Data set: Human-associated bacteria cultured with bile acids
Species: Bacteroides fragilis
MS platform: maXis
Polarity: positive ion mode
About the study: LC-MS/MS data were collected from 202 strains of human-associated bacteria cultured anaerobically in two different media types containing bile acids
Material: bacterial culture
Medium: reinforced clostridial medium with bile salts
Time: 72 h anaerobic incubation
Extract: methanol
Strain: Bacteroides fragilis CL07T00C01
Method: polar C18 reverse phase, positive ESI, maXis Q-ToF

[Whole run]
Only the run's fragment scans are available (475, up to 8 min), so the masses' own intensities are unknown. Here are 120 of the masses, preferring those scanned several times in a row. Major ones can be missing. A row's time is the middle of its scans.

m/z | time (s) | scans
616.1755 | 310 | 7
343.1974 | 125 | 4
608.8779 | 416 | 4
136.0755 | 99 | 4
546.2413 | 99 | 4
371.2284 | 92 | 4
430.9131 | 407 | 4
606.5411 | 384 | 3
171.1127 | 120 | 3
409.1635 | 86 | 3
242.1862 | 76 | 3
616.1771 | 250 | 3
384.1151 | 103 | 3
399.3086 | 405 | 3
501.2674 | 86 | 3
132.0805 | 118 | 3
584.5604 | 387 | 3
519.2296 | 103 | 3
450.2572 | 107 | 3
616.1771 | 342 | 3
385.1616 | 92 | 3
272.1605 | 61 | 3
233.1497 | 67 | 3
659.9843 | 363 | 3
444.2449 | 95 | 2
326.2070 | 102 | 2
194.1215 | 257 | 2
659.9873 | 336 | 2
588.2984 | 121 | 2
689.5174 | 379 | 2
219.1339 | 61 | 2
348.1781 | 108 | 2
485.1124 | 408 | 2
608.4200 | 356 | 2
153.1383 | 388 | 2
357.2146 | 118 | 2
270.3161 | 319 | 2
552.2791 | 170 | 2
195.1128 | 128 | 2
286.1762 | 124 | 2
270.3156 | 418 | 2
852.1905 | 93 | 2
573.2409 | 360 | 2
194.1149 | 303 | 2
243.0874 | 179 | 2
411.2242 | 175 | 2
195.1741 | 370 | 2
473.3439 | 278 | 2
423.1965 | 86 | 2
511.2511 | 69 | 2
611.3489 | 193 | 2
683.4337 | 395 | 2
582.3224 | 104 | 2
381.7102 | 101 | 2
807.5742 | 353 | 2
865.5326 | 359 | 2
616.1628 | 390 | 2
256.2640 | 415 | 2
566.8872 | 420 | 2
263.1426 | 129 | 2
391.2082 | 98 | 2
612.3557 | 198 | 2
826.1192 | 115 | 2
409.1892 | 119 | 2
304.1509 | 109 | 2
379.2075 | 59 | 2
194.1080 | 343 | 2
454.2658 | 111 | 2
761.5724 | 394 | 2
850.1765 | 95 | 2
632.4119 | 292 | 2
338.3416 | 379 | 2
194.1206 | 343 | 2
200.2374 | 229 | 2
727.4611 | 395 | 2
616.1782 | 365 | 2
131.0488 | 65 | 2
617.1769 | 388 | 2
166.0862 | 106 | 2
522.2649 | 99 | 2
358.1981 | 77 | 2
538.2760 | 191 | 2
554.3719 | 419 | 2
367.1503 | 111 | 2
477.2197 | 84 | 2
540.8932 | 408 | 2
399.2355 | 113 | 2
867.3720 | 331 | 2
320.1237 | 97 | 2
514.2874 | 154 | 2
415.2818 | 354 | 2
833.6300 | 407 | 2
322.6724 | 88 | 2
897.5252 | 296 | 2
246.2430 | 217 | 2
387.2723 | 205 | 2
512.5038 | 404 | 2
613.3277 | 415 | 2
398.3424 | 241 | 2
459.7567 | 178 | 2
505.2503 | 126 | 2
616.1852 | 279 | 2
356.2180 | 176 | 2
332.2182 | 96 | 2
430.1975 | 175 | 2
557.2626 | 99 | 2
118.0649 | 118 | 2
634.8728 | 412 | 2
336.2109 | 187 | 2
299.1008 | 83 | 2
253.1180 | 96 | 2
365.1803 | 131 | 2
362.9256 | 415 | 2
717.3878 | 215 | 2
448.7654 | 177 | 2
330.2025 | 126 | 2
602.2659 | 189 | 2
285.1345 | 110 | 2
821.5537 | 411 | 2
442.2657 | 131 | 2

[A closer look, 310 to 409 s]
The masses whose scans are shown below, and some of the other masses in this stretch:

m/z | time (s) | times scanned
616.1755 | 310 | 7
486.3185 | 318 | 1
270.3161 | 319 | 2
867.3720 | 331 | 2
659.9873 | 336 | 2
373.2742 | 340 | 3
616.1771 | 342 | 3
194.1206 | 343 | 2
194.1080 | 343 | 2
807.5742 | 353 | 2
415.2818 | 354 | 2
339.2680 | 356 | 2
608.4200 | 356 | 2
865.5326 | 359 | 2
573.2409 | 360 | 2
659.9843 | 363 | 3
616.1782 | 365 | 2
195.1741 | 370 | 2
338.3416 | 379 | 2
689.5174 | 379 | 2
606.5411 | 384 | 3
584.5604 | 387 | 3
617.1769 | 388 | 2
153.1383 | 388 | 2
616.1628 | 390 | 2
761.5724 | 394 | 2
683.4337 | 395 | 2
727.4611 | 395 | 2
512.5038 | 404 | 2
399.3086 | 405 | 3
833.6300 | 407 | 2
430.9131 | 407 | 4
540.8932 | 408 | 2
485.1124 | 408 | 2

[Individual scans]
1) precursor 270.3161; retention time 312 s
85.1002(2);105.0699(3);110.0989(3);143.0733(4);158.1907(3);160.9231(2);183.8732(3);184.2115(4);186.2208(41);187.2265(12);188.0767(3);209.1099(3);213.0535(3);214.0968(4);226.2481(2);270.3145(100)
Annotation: The ion is C18H40N+. A better scan would help confirm this. Estimated probability 0.97.
Peak assignments:
85.1002 C6H13+
158.1907 C10H24N+
186.2208 C12H28N+
270.3145 C18H40N+ (precursor)

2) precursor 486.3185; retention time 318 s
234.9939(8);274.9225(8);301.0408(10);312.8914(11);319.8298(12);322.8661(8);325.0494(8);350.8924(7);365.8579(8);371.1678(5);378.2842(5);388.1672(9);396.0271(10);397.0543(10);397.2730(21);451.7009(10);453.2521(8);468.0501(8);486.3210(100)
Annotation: The ion is C27H45NNaO5+. This ion alone may not settle the call.

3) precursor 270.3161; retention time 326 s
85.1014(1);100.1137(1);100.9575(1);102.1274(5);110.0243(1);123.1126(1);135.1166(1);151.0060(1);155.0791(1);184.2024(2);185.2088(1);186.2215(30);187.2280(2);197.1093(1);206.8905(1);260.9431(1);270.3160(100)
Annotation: The ion is C18H40N+. Estimated probability 0.98. Class: Organonitrogen compounds. A better scan would help confirm this.
Peak assignments:
102.1274 C6H16N+
186.2215 C12H28N+
270.3160 C18H40N+ (precursor)

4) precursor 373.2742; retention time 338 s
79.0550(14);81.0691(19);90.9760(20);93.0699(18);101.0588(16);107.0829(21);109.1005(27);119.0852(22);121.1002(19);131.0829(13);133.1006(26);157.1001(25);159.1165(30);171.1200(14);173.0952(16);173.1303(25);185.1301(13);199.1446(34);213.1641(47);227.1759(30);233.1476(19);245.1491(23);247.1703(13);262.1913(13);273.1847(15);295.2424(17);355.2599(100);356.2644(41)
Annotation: The ion is C24H37O3+.

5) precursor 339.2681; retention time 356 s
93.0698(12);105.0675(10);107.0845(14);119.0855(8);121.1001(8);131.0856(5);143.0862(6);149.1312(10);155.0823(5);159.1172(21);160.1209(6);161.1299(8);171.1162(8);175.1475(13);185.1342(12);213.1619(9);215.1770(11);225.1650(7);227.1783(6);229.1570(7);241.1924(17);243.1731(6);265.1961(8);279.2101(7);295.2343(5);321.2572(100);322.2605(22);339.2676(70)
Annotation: Ion formula probably C24H35O+. Estimated probability 0.69.
Peak assignments:
93.0698 C7H9+
107.0845 C8H11+
119.0855 C9H11+
131.0856 C10H11+
143.0862 C11H11+
159.1172 C12H15+
171.1162 C13H15+
175.1475 C13H19+
225.1650 C17H21+
227.1783 C17H23+
243.1731 C17H23O+
265.1961 C20H25+
279.2101 C21H27+
321.2572 C24H33+
339.2676 C24H35O+ (precursor)

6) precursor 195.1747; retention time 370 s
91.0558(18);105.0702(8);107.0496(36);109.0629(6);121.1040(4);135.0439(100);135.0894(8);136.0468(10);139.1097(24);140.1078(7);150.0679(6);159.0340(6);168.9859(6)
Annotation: The ion is C13H23O+. A better scan would help confirm this. Much of the strong signal is not assigned to this ion.

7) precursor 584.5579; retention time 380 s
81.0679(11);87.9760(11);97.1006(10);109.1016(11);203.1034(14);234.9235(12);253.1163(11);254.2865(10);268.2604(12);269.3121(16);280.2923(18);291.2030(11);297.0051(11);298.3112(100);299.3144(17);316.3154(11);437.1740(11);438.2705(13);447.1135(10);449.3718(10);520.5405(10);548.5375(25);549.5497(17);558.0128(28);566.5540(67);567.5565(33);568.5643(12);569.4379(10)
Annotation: Ion formula probably C36H74NO4+. A better scan would help confirm this. Estimated probability 0.83.
Peak assignments:
97.1006 C7H13+
109.1016 C8H13+
298.3112 C19H40NO+
548.5375 C36H70NO2+
566.5540 C36H72NO3+

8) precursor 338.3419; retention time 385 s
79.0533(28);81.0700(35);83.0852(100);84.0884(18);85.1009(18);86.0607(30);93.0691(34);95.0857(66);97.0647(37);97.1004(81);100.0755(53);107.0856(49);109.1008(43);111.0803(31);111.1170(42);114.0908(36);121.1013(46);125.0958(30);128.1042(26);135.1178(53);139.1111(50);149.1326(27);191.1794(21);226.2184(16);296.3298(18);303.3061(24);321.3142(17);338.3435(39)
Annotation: C22H44NO+; most likely C22H43NO as [M+H]+. No structure assigned. Estimated probability 0.96. Class: Fatty Acyls.
Peak assignments:
79.0533 C6H7+
81.0700 C6H9+
83.0852 C6H11+
85.1009 C6H13+
86.0607 C4H8NO+
93.0691 C7H9+
95.0857 C7H11+
97.0647 C6H9O+
97.1004 C7H13+
100.0755 C5H10NO+
107.0856 C8H11+
109.1008 C8H13+
111.0803 C7H11O+
111.1170 C8H15+
114.0908 C6H12NO+
121.1013 C9H13+
125.0958 C8H13O+
135.1178 C10H15+
139.1111 C9H15O+
149.1326 C11H17+
296.3298 C20H42N+
303.3061 C22H39+
321.3142 C22H41O+
338.3435 C22H44NO+ (precursor)

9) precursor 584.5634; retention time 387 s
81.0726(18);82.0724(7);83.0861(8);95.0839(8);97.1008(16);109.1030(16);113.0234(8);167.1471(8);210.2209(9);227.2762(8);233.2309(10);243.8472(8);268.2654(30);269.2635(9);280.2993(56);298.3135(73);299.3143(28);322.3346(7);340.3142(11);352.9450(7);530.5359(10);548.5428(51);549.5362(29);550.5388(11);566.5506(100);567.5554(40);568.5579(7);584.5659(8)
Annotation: C36H74NO4+; most likely C36H73NO4 as [M+H]+. No structure assigned. A better scan would help confirm this. Estimated probability 0.72.
Peak assignments:
83.0861 C6H11+
97.1008 C7H13+
113.0234 C5H5O3+
210.2209 C14H28N+
280.2993 C19H38N+
548.5428 C36H70NO2+
566.5506 C36H72NO3+
584.5659 C36H74NO4+ (precursor)

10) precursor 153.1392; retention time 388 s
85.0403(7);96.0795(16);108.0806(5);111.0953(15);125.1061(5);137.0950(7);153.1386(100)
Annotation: The ion is C9H17N2+. A better scan would help confirm this.

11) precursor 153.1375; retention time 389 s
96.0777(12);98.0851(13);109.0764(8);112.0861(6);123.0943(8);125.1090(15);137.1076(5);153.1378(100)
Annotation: Ion formula probably C9H17N2+.

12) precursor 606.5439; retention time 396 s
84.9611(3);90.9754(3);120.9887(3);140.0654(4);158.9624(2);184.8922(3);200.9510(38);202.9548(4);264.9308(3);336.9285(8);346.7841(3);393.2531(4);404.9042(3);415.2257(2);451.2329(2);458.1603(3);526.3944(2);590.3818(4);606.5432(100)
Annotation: Elutes with scan 9, and the two masses fit one molecule, C36H73NO4, as [M+H]+ there and [M+Na]+ here. From this scan alone: Likely inorganic or metal-containing ion. Estimated probability 0.65.

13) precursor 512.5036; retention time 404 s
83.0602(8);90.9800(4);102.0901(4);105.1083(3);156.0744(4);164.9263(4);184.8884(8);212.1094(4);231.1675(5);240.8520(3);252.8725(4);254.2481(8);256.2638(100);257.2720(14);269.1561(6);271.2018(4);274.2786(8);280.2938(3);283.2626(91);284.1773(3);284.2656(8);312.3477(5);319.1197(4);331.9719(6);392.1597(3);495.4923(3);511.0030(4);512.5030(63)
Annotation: The ion is C32H66NO3+. A better scan would help confirm this. Estimated probability 0.94.
Peak assignments:
254.2481 C16H32NO+
256.2638 C16H34NO+
283.2626 C18H35O2+
512.5030 C32H66NO3+ (precursor)

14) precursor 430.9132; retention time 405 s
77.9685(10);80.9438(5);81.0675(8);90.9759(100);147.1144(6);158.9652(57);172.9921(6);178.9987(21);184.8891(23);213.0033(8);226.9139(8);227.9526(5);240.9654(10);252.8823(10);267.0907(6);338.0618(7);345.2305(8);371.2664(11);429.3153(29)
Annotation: Likely salt cluster ion. A better scan would help confirm this. Estimated probability 0.77.

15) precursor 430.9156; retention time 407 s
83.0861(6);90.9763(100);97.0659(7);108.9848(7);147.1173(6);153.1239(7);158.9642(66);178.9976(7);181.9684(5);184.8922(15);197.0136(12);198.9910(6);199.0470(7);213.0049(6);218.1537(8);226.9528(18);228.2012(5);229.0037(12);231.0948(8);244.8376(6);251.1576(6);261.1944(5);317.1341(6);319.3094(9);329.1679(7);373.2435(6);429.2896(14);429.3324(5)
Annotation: Likely salt cluster ion. A better scan would help confirm this. Estimated probability 0.72.

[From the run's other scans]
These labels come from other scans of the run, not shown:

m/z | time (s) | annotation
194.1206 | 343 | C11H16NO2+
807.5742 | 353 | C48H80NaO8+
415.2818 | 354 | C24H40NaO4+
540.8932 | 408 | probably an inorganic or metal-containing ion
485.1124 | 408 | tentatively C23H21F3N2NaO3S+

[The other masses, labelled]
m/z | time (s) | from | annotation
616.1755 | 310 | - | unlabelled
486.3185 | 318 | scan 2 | probably C27H45NNaO5+
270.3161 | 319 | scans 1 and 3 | probably C18H40N+
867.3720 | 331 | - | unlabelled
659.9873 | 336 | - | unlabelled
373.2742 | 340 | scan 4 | probably C24H37O3+
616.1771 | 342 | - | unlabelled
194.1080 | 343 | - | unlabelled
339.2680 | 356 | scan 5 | tentatively C24H35O+
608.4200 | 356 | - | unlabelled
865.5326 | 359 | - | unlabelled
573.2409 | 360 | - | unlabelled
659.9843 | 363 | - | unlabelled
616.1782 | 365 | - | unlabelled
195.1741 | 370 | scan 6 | probably C13H23O+ (the spectrum may be mixed)
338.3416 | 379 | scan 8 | probably C22H43NO [M+H]+
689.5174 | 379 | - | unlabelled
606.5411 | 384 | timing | probably [M+Na]+ of the molecule that gives 584.5604 (C36H73NO4)
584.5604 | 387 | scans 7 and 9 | probably C36H73NO4 [M+H]+
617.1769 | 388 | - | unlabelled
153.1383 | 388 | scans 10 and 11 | probably C9H17N2+
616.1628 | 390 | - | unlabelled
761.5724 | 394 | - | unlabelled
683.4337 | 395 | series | likely a PEG-type polymer or detergent, in a series with steps of C2H4O
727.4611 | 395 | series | likely a PEG-type polymer or detergent, in a series with steps of C2H4O
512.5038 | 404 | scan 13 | probably C32H66NO3+
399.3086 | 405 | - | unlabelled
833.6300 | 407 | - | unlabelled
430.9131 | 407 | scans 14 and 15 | probably a salt cluster ion

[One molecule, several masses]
- At 387 s, 2 masses probably come from one molecule, C36H73NO4: 584.5604 [M+H]+ and 606.5411 [M+Na]+.